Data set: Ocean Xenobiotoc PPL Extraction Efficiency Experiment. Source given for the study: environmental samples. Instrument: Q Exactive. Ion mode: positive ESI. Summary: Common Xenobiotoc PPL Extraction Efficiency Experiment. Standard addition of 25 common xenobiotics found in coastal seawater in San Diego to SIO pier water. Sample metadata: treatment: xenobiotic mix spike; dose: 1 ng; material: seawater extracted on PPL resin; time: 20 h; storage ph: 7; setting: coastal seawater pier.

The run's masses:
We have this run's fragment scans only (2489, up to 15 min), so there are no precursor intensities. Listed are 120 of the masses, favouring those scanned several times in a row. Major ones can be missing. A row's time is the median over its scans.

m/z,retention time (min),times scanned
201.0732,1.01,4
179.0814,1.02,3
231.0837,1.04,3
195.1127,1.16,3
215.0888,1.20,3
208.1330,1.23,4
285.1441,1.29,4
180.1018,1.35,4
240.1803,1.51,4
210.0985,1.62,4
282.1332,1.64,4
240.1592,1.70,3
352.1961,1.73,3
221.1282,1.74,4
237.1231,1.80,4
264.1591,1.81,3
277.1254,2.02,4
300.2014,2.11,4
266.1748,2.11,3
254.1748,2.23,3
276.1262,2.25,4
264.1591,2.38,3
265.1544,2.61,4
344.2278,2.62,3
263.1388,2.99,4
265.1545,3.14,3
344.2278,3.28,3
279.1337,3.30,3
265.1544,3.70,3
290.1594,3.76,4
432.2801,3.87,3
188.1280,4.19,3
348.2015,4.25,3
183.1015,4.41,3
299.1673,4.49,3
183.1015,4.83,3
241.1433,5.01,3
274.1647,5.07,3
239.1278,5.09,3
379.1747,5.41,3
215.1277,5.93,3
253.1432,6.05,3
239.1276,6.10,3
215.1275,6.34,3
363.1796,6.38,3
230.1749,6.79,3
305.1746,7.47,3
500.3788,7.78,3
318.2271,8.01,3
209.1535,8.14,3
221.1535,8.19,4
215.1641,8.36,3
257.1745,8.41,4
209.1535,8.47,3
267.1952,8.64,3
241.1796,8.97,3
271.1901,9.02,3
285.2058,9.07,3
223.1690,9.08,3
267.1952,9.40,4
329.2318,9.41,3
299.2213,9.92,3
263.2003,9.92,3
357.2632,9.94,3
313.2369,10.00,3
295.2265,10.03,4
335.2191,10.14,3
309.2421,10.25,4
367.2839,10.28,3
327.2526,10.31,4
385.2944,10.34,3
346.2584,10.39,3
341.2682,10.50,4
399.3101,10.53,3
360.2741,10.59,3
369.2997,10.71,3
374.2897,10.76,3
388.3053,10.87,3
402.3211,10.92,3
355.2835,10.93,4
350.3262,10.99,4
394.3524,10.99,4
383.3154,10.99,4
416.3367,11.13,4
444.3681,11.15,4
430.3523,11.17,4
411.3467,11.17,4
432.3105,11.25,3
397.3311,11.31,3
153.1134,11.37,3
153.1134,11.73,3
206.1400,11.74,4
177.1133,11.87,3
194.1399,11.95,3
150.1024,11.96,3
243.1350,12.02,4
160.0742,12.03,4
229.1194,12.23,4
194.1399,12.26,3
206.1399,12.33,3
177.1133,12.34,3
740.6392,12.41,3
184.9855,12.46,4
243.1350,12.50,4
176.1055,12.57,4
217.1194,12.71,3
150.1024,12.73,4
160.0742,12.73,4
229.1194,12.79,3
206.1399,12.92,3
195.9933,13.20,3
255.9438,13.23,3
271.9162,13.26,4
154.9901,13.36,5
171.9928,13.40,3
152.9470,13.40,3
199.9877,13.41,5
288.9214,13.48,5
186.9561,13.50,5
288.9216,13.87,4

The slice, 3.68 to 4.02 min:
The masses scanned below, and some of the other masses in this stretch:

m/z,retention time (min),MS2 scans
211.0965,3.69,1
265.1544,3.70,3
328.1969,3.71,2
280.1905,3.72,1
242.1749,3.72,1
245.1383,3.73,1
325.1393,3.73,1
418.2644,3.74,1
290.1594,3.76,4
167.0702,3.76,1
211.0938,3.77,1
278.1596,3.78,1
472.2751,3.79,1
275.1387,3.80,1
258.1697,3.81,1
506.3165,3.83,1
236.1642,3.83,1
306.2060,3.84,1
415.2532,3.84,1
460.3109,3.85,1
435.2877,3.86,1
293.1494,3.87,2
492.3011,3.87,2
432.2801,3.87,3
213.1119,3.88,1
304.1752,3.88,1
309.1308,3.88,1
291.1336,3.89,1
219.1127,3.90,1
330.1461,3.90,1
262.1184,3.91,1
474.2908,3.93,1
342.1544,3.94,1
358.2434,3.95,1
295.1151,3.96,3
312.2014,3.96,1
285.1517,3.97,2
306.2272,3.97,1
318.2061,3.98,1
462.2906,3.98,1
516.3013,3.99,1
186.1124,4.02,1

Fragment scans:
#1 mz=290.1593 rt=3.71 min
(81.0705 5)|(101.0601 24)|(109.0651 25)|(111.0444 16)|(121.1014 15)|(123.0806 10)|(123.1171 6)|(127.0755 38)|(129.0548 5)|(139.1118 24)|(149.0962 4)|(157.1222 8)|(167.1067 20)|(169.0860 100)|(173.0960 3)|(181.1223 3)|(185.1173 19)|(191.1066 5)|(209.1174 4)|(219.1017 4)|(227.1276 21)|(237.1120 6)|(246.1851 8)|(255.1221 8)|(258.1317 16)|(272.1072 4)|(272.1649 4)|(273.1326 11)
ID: Composition C13H24NO6+; not identified further. Estimated probability 0.99.
Peak formulas, by exact mass: 237.1120: C13H17O4+ | 227.1276: C12H19O4+ | 209.1174: C12H17O3+ | 191.1066: C12H15O2+ | 185.1173: C10H17O3+ | 169.0860: C9H13O3+ | 167.1067: C10H15O2+ | 157.1222: C9H17O2+ | 139.1118: C9H15O+ | 129.0548: C6H9O3+ | 127.0755: C7H11O2+ | 123.1171: C9H15+ | 111.0444: C6H7O2+ | 109.0651: C7H9O+ | 101.0601: C5H9O2+ | 81.0705: C6H9+

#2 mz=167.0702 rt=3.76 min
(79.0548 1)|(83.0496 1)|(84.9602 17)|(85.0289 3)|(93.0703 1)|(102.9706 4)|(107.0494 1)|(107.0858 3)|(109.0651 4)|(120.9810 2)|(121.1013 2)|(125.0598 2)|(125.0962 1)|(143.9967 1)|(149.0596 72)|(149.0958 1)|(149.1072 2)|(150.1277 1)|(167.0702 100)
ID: Composition C9H11O3+; not identified further. Estimated probability 1.00. Class: Organooxygen compounds. May be an in-source fragment.
Peak formulas, by exact mass: 167.0702: C9H11O3+ precursor | 149.0596: C9H9O2+ | 109.0651: C7H9O+ | 85.0289: C4H5O2+

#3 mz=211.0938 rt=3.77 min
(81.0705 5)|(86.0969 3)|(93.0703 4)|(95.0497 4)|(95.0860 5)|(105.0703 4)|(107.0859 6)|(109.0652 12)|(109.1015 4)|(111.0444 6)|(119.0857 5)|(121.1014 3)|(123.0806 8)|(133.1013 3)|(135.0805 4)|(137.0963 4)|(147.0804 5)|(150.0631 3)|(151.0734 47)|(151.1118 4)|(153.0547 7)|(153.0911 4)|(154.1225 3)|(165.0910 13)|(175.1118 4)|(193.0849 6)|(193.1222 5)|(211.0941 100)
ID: Ion formula probably C9H16NaO4+. Another ion of the same compound would help confirm this. Estimated probability 0.78.
Peak formulas, by exact mass: 211.0941: C9H16NaO4+ precursor | 193.0849: C9H14NaO3+ | 153.0911: C9H13O2+ | 151.0734: C7H12NaO2+ | 137.0963: C9H13O+ | 135.0805: C9H11O+ | 119.0857: C9H11+ | 111.0444: C6H7O2+ | 109.1015: C8H13+ | 109.0652: C7H9O+ | 107.0859: C8H11+ | 105.0703: C8H9+ | 95.0860: C7H11+ | 95.0497: C6H7O+ | 93.0703: C7H9+ | 81.0705: C6H9+

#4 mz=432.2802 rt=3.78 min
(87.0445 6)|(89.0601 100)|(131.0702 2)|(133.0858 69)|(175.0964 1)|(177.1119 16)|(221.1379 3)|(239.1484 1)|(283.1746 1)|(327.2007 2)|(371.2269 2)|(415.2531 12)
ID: [M+NH4]+ of C18H38O10, probably Nonaethylene glycol, OCCOCCOCCOCCOCCOCCOCCOCCOCCO. Estimated probability 0.88. Class: Organooxygen compounds.
Ranked candidates for C18H38O10 [M+NH4]+: Nonaethylene glycol, OCCOCCOCCOCCOCCOCCOCCOCCOCCO, p=0.88 | something else, p=0.12
Peak formulas, by exact mass: 177.1119: C8H17O4+ (*CCOCCOCCOCCO) | 89.0601: C4H9O2+ (*CCOCCO) | 87.0445: C4H7O2+

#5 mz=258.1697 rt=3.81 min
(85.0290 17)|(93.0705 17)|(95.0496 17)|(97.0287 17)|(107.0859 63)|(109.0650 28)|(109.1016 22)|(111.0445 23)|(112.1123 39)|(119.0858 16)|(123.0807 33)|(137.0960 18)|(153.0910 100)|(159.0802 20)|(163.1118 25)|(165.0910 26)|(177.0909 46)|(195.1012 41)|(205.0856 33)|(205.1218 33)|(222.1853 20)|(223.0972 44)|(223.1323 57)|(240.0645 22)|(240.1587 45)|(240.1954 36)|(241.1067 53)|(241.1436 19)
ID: Composition C13H24NO4+; not identified further. Estimated probability 0.98.
Peak formulas, by exact mass: 241.1436: C13H21O4+ | 205.1218: C13H17O2+ | 195.1012: C11H15O3+ | 177.0909: C11H13O2+ | 165.0910: C10H13O2+ | 163.1118: C11H15O+ | 159.0802: C11H11O+ | 153.0910: C9H13O2+ | 137.0960: C9H13O+ | 119.0858: C9H11+ | 111.0445: C6H7O2+ | 109.1016: C8H13+ | 109.0650: C7H9O+ | 107.0859: C8H11+ | 97.0287: C5H5O2+ | 95.0496: C6H7O+ | 93.0705: C7H9+ | 85.0290: C4H5O2+

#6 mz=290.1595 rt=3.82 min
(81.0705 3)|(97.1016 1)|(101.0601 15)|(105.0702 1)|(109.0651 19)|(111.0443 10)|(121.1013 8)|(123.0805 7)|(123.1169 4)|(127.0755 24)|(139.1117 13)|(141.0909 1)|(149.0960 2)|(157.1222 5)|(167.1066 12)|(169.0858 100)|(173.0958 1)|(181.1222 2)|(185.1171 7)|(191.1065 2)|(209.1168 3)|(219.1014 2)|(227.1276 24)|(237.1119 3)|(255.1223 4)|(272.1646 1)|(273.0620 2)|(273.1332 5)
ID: Composition C13H24NO6+; not identified further. Estimated probability 0.99.
Peak formulas, by exact mass: 273.1332: C13H21O6+ | 227.1276: C12H19O4+ | 185.1171: C10H17O3+ | 169.0858: C9H13O3+ | 167.1066: C10H15O2+ | 157.1222: C9H17O2+ | 139.1117: C9H15O+ | 127.0755: C7H11O2+ | 111.0443: C6H7O2+ | 109.0651: C7H9O+ | 101.0601: C5H9O2+

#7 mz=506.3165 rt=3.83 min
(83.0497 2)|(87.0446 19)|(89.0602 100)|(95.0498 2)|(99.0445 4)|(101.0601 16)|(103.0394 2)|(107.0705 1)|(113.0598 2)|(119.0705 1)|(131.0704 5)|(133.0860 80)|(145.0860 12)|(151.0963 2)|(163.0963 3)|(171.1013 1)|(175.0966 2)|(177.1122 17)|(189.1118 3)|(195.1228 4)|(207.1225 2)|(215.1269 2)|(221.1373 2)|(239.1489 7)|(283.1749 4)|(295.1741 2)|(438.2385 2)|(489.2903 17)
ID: C21H48NO12+; most likely C21H44O12 as [M+NH4]+. No structure assigned. Estimated probability 0.99.
Ranked candidates for C21H44O12 [M+NH4]+: OCCOCCOCCOCCOCCOCC(O)COCCOCCOCCOCCO (in silico), p=0.06 | OCCOCCOCCOCCOCCOCCOCC(O)COCCOCCOCCO (in silico), p=0.06 | something else, p=0.88
Peak formulas, by exact mass: 489.2903: C21H45O12+ | 283.1749: C12H27O7+ | 239.1489: C10H23O6+ | 195.1228: C8H19O5+ | 177.1122: C8H17O4+ | 145.0860: C7H13O3+ | 131.0704: C6H11O3+ | 101.0601: C5H9O2+ | 99.0445: C5H7O2+ | 89.0602: C4H9O2+ | 87.0446: C4H7O2+

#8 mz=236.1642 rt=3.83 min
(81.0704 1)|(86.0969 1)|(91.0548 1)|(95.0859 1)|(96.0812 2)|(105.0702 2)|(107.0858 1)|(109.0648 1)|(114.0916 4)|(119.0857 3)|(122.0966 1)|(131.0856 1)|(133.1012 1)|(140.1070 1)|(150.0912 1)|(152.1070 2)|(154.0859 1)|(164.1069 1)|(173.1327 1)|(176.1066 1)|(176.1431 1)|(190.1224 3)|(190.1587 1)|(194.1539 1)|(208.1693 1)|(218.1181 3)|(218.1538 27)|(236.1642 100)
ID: Composition C14H22NO2+; not identified further. Estimated probability 1.00.
Peak formulas, by exact mass: 236.1642: C14H22NO2+ precursor | 218.1538: C14H20NO+ | 208.1693: C13H22NO+ | 194.1539: C12H20NO+ | 190.1587: C13H20N+ | 190.1224: C12H16NO+ | 164.1069: C10H14NO+ | 152.1070: C9H14NO+ | 119.0857: C9H11+ | 114.0916: C6H12NO+ | 105.0702: C8H9+ | 96.0812: C6H10N+

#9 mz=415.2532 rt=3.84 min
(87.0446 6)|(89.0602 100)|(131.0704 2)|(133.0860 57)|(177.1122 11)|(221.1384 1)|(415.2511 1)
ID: Comes out with scan 4, and together they fit one molecule, C18H38O10, as [M+NH4]+ there and [M+H]+ here. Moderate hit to Nonaethylene glycol, OCCOCCOCCOCCOCCOCCOCCOCCOCCO; C18H38O10 as [M+H]+. The formula is firmer than the structure. (Organooxygen compounds).
Peak formulas, by exact mass: 415.2511: C18H39O10+ precursor | 221.1384: C10H21O5+ | 177.1122: C8H17O4+ | 131.0704: C6H11O3+ | 89.0602: C4H9O2+ | 87.0446: C4H7O2+

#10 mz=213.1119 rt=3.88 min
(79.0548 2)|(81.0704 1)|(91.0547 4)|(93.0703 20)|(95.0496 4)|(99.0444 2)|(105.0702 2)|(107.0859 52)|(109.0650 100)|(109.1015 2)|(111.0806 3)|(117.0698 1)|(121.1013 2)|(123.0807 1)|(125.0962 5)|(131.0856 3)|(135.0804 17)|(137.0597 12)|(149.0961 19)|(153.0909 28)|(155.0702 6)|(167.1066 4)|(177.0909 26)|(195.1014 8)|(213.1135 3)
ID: C11H17O4+; most likely C11H16O4 as [M+H]+. No structure assigned. Estimated probability 0.89.
Peak formulas, by exact mass: 213.1135: C11H17O4+ precursor | 195.1014: C11H15O3+ | 177.0909: C11H13O2+ | 155.0702: C8H11O3+ | 153.0909: C9H13O2+ | 149.0961: C10H13O+ | 137.0597: C8H9O2+ | 135.0804: C9H11O+ | 125.0962: C8H13O+ | 109.0650: C7H9O+ | 107.0859: C8H11+ | 95.0496: C6H7O+ | 93.0703: C7H9+

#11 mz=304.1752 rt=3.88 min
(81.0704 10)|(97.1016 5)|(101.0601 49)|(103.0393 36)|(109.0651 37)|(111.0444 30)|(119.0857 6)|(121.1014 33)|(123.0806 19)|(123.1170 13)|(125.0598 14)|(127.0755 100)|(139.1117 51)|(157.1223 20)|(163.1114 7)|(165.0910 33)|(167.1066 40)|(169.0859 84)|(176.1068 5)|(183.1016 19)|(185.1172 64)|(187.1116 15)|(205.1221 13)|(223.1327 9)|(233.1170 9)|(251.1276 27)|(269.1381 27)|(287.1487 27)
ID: Composition C14H26NO6+; not identified further. Estimated probability 1.00.
Peak formulas, by exact mass: 287.1487: C14H23O6+ | 269.1381: C14H21O5+ | 251.1276: C14H19O4+ | 233.1170: C14H17O3+ | 223.1327: C13H19O3+ | 205.1221: C13H17O2+ | 187.1116: C13H15O+ | 185.1172: C10H17O3+ | 183.1016: C10H15O3+ | 176.1068: C11H14NO+ | 169.0859: C9H13O3+ | 167.1066: C10H15O2+ | 165.0910: C10H13O2+ | 163.1114: C11H15O+ | 157.1223: C9H17O2+ | 139.1117: C9H15O+ | 127.0755: C7H11O2+ | 125.0598: C7H9O2+ | 123.1170: C9H15+ | 119.0857: C9H11+ | 111.0444: C6H7O2+ | 109.0651: C7H9O+ | 103.0393: C4H7O3+ | 101.0601: C5H9O2+ | 97.1016: C7H13+ | 81.0704: C6H9+

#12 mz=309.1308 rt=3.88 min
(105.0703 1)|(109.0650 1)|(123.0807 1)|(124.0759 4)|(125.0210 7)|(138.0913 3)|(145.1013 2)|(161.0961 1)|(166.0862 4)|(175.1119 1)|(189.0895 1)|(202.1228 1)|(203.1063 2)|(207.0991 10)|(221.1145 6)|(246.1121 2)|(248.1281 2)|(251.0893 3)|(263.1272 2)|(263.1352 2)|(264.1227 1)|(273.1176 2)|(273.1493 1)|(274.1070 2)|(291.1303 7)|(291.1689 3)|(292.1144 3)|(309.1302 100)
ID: C14H22NaO6+; most likely C14H22O6 as [M+Na]+. No structure assigned. Another ion of the same compound would help confirm this. Estimated probability 0.92.
Peak formulas, by exact mass: 309.1302: C14H22NaO6+ precursor | 251.0893: C11H16NaO5+ | 221.1145: C11H18NaO3+ | 207.0991: C10H16NaO3+ | 203.1063: C13H15O2+ | 189.0895: C10H14NaO2+ | 175.1119: C12H15O+ | 161.0961: C11H13O+ | 145.1013: C11H13+ | 125.0210: C4H6NaO3+ | 109.0650: C7H9O+ | 105.0703: C8H9+

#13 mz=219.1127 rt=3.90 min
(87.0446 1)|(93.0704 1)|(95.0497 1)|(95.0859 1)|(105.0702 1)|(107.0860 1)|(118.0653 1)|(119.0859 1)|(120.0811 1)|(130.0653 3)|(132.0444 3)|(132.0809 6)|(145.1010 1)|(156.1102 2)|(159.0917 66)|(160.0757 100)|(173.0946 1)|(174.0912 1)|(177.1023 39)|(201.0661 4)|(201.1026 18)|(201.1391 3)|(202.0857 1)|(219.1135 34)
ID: Level 3: related to the [M+H]+ ion of C5:0 Serotonin, CCCCC(=O)NCCc1c[nH]c2ccc(O)cc12, with -C3H6 (-42.0470 Da). That gives C12H14N2O2 ([M+H]+). The scaffold is a hypothesis.
Peak formulas, by exact mass: 219.1135: C12H15N2O2+ precursor | 202.0857: C12H12NO2+ | 201.1026: C12H13N2O+ | 177.1023: C10H13N2O+ | 160.0757: C10H10NO+ | 159.0917: C10H11N2+ | 132.0809: C9H10N+ | 132.0444: C8H6NO+

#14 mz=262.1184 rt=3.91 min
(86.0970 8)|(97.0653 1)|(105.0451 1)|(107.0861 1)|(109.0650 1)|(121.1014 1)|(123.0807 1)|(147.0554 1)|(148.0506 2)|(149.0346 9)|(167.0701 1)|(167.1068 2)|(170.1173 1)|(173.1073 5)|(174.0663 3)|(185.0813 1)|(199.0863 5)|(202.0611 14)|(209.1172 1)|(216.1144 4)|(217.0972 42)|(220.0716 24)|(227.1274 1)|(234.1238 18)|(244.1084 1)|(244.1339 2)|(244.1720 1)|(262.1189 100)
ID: Putatively Imazapyr (C13H15N3O3, [M+H]+): CC(C)C1(C)N=C(c2ncccc2C(=O)O)NC1=O Regioisomers cannot be ruled out by MS2.
Peak formulas, by exact mass: 262.1189: C13H16N3O3+ precursor | 244.1084: C13H14N3O2+ | 234.1238: C12H16N3O2+ | 220.0716: C10H10N3O3+ | 217.0972: C12H13N2O2+ | 216.1144: C12H14N3O+ | 202.0611: C10H8N3O2+ | 199.0863: C12H11N2O+ | 174.0663: C9H8N3O+ | 173.1073: C11H13N2+ | 149.0346: C7H5N2O2+ | 148.0506: C7H6N3O+ | 147.0554: C8H7N2O+ | 105.0451: C6H5N2+ | 97.0653: C6H9O+ | 86.0970: C5H12N+

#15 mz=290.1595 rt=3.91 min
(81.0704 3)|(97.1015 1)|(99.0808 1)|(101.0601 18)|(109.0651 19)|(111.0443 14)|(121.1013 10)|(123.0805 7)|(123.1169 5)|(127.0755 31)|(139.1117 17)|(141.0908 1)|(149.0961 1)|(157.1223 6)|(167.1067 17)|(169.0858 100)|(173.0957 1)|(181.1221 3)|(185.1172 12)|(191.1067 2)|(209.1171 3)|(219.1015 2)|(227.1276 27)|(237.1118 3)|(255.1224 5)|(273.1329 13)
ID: Composition C13H24NO6+; not identified further. Estimated probability 0.99.
Peak formulas, by exact mass: 273.1329: C13H21O6+ | 255.1224: C13H19O5+ | 227.1276: C12H19O4+ | 185.1172: C10H17O3+ | 169.0858: C9H13O3+ | 167.1067: C10H15O2+ | 157.1223: C9H17O2+ | 139.1117: C9H15O+ | 127.0755: C7H11O2+ | 123.1169: C9H15+ | 111.0443: C6H7O2+ | 109.0651: C7H9O+ | 101.0601: C5H9O2+

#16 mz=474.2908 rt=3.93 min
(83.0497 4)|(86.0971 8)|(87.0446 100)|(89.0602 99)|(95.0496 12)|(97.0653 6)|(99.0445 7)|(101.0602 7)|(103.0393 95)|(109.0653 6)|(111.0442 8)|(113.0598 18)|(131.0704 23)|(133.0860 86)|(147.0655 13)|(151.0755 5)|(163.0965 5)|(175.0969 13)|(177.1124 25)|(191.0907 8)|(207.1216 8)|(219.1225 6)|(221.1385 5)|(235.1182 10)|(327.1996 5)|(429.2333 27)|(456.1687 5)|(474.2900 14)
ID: C20H44NO11+; most likely C20H40O11 as [M+NH4]+. No structure assigned. Estimated probability 0.95.
Ranked candidates for C20H40O11 [M+NH4]+: CCOC(=O)COCCOCCOCCOCCOCCOCCOCCOCCO (in silico), p=0.19 | something else, p=0.81
Peak formulas, by exact mass: 474.2900: C20H44NO11+ precursor | 429.2333: C18H37O11+ | 235.1182: C10H19O6+ | 221.1385: C10H21O5+ | 219.1225: C10H19O5+ | 177.1124: C8H17O4+ | 175.0969: C8H15O4+ | 163.0965: C7H15O4+ | 151.0755: C9H11O2+ | 147.0655: C6H11O4+ | 131.0704: C6H11O3+ | 113.0598: C6H9O2+ | 111.0442: C6H7O2+ | 109.0653: C7H9O+ | 103.0393: C4H7O3+ | 101.0602: C5H9O2+ | 99.0445: C5H7O2+ | 97.0653: C6H9O+ | 95.0496: C6H7O+ | 89.0602: C4H9O2+ | 87.0446: C4H7O2+ | 83.0497: C5H7O+

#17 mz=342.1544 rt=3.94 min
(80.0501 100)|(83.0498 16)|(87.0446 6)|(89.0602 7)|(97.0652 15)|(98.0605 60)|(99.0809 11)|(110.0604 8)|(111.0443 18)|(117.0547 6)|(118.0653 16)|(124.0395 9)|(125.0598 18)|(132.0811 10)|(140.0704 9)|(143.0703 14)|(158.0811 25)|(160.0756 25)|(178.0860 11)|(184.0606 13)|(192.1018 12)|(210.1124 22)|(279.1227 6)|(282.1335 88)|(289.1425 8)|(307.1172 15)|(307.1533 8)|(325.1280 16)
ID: Composition C16H24NO7+; not identified further. Estimated probability 0.99.
Peak formulas, by exact mass: 325.1280: C16H21O7+ | 282.1335: C14H20NO5+ | 279.1227: C15H19O5+ | 210.1124: C11H16NO3+ | 192.1018: C11H14NO2+ | 184.0606: C8H10NO4+ | 178.0860: C10H12NO2+ | 160.0756: C10H10NO+ | 158.0811: C7H12NO3+ | 143.0703: C7H11O3+ | 140.0704: C7H10NO2+ | 132.0811: C9H10N+ | 125.0598: C7H9O2+ | 124.0395: C6H6NO2+ | 118.0653: C8H8N+ | 117.0547: C5H9O3+ | 111.0443: C6H7O2+ | 110.0604: C6H8NO+ | 99.0809: C6H11O+ | 98.0605: C5H8NO+ | 97.0652: C6H9O+ | 89.0602: C4H9O2+ | 87.0446: C4H7O2+ | 83.0498: C5H7O+ | 80.0501: C5H6N+

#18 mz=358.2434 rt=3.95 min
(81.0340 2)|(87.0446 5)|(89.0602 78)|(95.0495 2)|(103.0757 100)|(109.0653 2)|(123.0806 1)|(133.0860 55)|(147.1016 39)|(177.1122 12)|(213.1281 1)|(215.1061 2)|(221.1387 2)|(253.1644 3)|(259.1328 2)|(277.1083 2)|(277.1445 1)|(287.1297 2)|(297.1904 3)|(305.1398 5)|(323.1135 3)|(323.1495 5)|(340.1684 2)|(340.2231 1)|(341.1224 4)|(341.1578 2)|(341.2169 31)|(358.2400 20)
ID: [M+NH4]+ of C15H32O8, probably COCCOCCOCCOCCOCCOCCOCCO. Estimated probability 0.75. Class: Organooxygen compounds.
Ranked candidates for C15H32O8 [M+NH4]+: COCCOCCOCCOCCOCCOCCOCCO, p=0.75 | something else, p=0.25
Peak formulas, by exact mass: 358.2400: C15H36NO8+ precursor | 341.2169: C15H33O8+ | 177.1122: C8H17O4+ | 147.1016: C7H15O3+ (*CCOCCOCCOC) | 103.0757: C5H11O2+ (*CCOCCOC) | 89.0602: C4H9O2+ | 87.0446: C4H7O2+

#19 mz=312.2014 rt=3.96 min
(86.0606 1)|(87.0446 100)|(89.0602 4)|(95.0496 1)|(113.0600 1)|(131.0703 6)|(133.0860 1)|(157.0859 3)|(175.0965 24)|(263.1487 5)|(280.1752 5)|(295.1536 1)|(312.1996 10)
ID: C13H30NO7+; most likely C13H26O7 as [M+NH4]+. No structure assigned. Estimated probability 0.99. Class: Organooxygen compounds.
Ranked candidates for C13H26O7 [M+NH4]+: COCCOCCOCCOCCOCCOC(C)=O, p=0.18 | 2-methoxy-1,4,7,10,13,16-hexaoxacyclooctadecane, COC1COCCOCCOCCOCCOCCO1, p=0.07 | COCCOCCOCCOCCOCCOCC=O, p=0.03 | something else, p=0.72
Peak formulas, by exact mass: 312.1996: C13H30NO7+ precursor | 280.1752: C12H26NO6+ | 263.1487: C12H23O6+ | 131.0703: C6H11O3+ | 89.0602: C4H9O2+ | 87.0446: C4H7O2+

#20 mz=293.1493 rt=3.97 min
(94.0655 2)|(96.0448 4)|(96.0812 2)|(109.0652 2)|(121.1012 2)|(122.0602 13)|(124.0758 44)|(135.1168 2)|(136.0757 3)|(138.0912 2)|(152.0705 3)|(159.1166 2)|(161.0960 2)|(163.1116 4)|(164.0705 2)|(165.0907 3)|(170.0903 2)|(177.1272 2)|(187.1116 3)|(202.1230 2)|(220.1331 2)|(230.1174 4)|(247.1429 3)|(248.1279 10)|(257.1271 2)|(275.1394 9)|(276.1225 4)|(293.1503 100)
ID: C15H21N2O4+; most likely C15H20N2O4 as [M+H]+. No structure assigned. Estimated probability 0.83.
Peak formulas, by exact mass: 293.1503: C15H21N2O4+ precursor | 275.1394: C15H19N2O3+ | 248.1279: C14H18NO3+ | 230.1174: C14H16NO2+ | 220.1331: C13H18NO2+ | 202.1230: C13H16NO+ | 187.1116: C13H15O+ | 165.0907: C10H13O2+ | 164.0705: C9H10NO2+ | 163.1116: C11H15O+ | 159.1166: C12H15+ | 152.0705: C8H10NO2+ | 136.0757: C8H10NO+ | 135.1168: C10H15+ | 124.0758: C7H10NO+ | 122.0602: C7H8NO+ | 109.0652: C7H9O+ | 96.0812: C6H10N+ | 96.0448: C5H6NO+ | 94.0655: C6H8N+

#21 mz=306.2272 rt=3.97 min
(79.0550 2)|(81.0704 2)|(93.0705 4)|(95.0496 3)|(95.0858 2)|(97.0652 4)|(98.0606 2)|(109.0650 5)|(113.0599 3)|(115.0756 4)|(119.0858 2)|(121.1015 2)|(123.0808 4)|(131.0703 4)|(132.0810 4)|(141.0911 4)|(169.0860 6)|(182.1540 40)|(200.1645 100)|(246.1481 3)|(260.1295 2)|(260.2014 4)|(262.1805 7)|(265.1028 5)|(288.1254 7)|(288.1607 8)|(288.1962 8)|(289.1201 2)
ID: [M+H]+ of C15H31NO5; best candidate, uncertain: 9-hydroxy-N-[2-[2-(2-hydroxyethoxy)ethoxy]ethyl]nonanamide, O=C(CCCCCCCCO)NCCOCCOCCO. Estimated probability 0.53.
Ranked candidates for C15H31NO5 [M+H]+: 9-hydroxy-N-[2-[2-(2-hydroxyethoxy)ethoxy]ethyl]nonanamide, O=C(CCCCCCCCO)NCCOCCOCCO, p=0.53 | something else, p=0.47
Peak formulas, by exact mass: 200.1645: C11H22NO2+ | 141.0911: C8H13O2+ | 132.0810: C9H10N+ | 109.0650: C7H9O+ | 97.0652: C6H9O+ | 93.0705: C7H9+

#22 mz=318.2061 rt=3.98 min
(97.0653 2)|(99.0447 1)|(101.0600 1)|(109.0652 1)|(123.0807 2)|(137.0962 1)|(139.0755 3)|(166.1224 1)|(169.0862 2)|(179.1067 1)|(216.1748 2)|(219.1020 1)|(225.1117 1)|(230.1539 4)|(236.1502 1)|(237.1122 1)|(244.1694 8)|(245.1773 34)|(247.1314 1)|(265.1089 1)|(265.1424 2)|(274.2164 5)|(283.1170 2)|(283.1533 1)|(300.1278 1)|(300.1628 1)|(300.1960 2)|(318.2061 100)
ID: Composition C19H28NO3+; not identified further. Estimated probability 0.99.
Peak formulas, by exact mass: 318.2061: C19H28NO3+ precursor | 300.1960: C19H26NO2+ | 274.2164: C18H28NO+ | 245.1773: C16H23NO+• | 244.1694: C16H22NO+ | 230.1539: C15H20NO+ | 216.1748: C15H22N+ | 169.0862: C9H13O3+ | 166.1224: C10H16NO+ | 139.0755: C8H11O2+ | 101.0600: C5H9O2+ | 97.0653: C6H9O+

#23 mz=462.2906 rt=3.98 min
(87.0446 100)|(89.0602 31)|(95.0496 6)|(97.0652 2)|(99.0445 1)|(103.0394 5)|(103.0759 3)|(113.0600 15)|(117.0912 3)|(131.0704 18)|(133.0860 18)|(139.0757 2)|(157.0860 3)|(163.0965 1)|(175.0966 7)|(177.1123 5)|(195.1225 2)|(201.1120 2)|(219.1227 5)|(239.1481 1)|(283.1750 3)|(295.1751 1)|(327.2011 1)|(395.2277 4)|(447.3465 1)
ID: C19H44NO11+; most likely C19H40O11 as [M+NH4]+. No structure assigned. Estimated probability 0.75. Class: Organooxygen compounds.
Ranked candidates for C19H40O11 [M+NH4]+: COC(O)COCCOCCOCCOCCOCCOCCOCCOCCO, p=0.18 | OCCOCCOCCOCCOCCOCCOCCOCCOCCOCO, p=0.05 | something else, p=0.77
Peak formulas, by exact mass: 219.1227: C10H19O5+ | 177.1123: C8H17O4+ | 175.0966: C8H15O4+ | 131.0704: C6H11O3+ | 113.0600: C6H9O2+ | 103.0394: C4H7O3+ | 95.0496: C6H7O+ | 89.0602: C4H9O2+ | 87.0446: C4H7O2+

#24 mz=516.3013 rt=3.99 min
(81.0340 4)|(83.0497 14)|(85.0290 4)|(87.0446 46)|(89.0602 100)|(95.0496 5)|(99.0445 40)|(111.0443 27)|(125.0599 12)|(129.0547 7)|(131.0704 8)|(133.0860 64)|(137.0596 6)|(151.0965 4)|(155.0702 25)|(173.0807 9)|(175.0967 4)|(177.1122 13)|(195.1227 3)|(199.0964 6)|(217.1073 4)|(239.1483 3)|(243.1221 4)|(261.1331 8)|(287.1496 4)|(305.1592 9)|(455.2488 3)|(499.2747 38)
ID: Ion formula probably C22H46NO12+. Estimated probability 0.69.
Ranked candidates for C22H42O12 [M+NH4]+: OCCOCCOCCOCCOC1COC2C(OCCOCCOCCOCCO)COC12, p=0.28 | O=C(CCCCC(=O)OCCOCCOCCOCCO)OCCOCCOCCOCCO, p=0.06 | OCCOCCOCCOCCOCCOC1COC2C(OCCOCCOCCO)COC12 (in silico), p=0.03 | something else, p=0.63
Peak formulas, by exact mass: 499.2747: C22H43O12+ | 261.1331: C12H21O6+ | 217.1073: C10H17O5+ | 199.0964: C10H15O4+ | 177.1122: C8H17O4+ | 175.0967: C8H15O4+ | 173.0807: C8H13O4+ | 155.0702: C8H11O3+ | 137.0596: C8H9O2+ | 131.0704: C6H11O3+ | 129.0547: C6H9O3+ | 125.0599: C7H9O2+ | 111.0443: C6H7O2+ | 99.0445: C5H7O2+ | 95.0496: C6H7O+ | 89.0602: C4H9O2+ | 87.0446: C4H7O2+ | 85.0290: C4H5O2+ | 83.0497: C5H7O+ | 81.0340: C5H5O+

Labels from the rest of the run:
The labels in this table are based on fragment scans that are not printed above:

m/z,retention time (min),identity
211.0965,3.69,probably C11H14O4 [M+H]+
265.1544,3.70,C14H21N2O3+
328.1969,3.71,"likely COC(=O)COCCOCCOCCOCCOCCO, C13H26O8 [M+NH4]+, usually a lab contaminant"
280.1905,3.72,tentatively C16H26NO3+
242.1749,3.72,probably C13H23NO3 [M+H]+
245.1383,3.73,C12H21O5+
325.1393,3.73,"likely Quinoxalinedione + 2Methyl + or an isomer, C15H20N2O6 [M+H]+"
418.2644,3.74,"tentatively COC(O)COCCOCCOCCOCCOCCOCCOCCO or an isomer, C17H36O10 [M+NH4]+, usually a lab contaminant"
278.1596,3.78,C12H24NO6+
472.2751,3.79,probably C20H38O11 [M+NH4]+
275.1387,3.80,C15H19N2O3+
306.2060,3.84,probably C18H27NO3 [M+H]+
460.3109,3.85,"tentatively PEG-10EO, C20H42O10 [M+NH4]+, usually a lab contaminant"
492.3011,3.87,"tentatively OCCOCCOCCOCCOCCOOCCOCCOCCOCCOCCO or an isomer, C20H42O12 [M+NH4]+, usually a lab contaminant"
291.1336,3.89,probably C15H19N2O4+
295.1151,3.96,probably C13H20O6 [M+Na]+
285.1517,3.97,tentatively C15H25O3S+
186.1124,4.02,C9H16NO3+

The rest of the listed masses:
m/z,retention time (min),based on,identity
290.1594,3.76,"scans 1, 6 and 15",C13H24NO6+
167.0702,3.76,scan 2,C9H11O3+
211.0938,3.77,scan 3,tentatively C9H16NaO4+
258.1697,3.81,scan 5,C13H24NO4+
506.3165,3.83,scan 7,"probably C21H44O12 [M+NH4]+, in a PEG-type series, so probably a contaminant"
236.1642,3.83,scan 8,C14H22NO2+
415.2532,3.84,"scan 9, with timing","probably [M+H]+ of the molecule that gives 432.2801 (likely Nonaethylene glycol), usually a lab contaminant"
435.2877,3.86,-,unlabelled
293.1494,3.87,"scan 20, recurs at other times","probably C15H20N2O4 [M+H]+ (perhaps background, or a peak's tail)"
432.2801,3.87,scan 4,"likely Nonaethylene glycol, C18H38O10 [M+NH4]+, usually a lab contaminant"
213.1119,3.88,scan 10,probably C11H16O4 [M+H]+
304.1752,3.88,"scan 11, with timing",probably [M+NH4]+ of the molecule that gives 309.1308 (C14H22O6)
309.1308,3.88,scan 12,probably C14H22O6 [M+Na]+
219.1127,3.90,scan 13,probably C12H14N2O2 [M+H]+
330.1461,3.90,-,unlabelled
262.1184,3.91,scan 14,"putatively Imazapyr, C13H15N3O3 [M+H]+"
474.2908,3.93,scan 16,"probably C20H40O11 [M+NH4]+, in a PEG-type series, so probably a contaminant"
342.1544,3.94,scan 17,C16H24NO7+
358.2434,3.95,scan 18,"likely COCCOCCOCCOCCOCCOCCOCCO, C15H32O8 [M+NH4]+, usually a lab contaminant"
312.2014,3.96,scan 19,probably C13H26O7 [M+NH4]+
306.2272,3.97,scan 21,"tentatively 9-hydroxy-N-[2-[2-(2-hydroxyethoxy)ethoxy]ethyl]nonanamide, C15H31NO5 [M+H]+, usually a lab contaminant"
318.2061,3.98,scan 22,C19H28NO3+
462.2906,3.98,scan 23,"probably C19H40O11 [M+NH4]+, in a PEG-type series, so probably a contaminant"
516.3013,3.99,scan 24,tentatively C22H46NO12+

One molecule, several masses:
- At 3.87 min, 2 masses probably come from one molecule, likely Nonaethylene glycol (C18H38O10), usually a lab contaminant: 432.2801 [M+NH4]+ and 415.2532 [M+H]+.
- At 3.88 min, 2 masses probably come from one molecule, C14H22O6: 309.1308 [M+Na]+ and 304.1752 [M+NH4]+.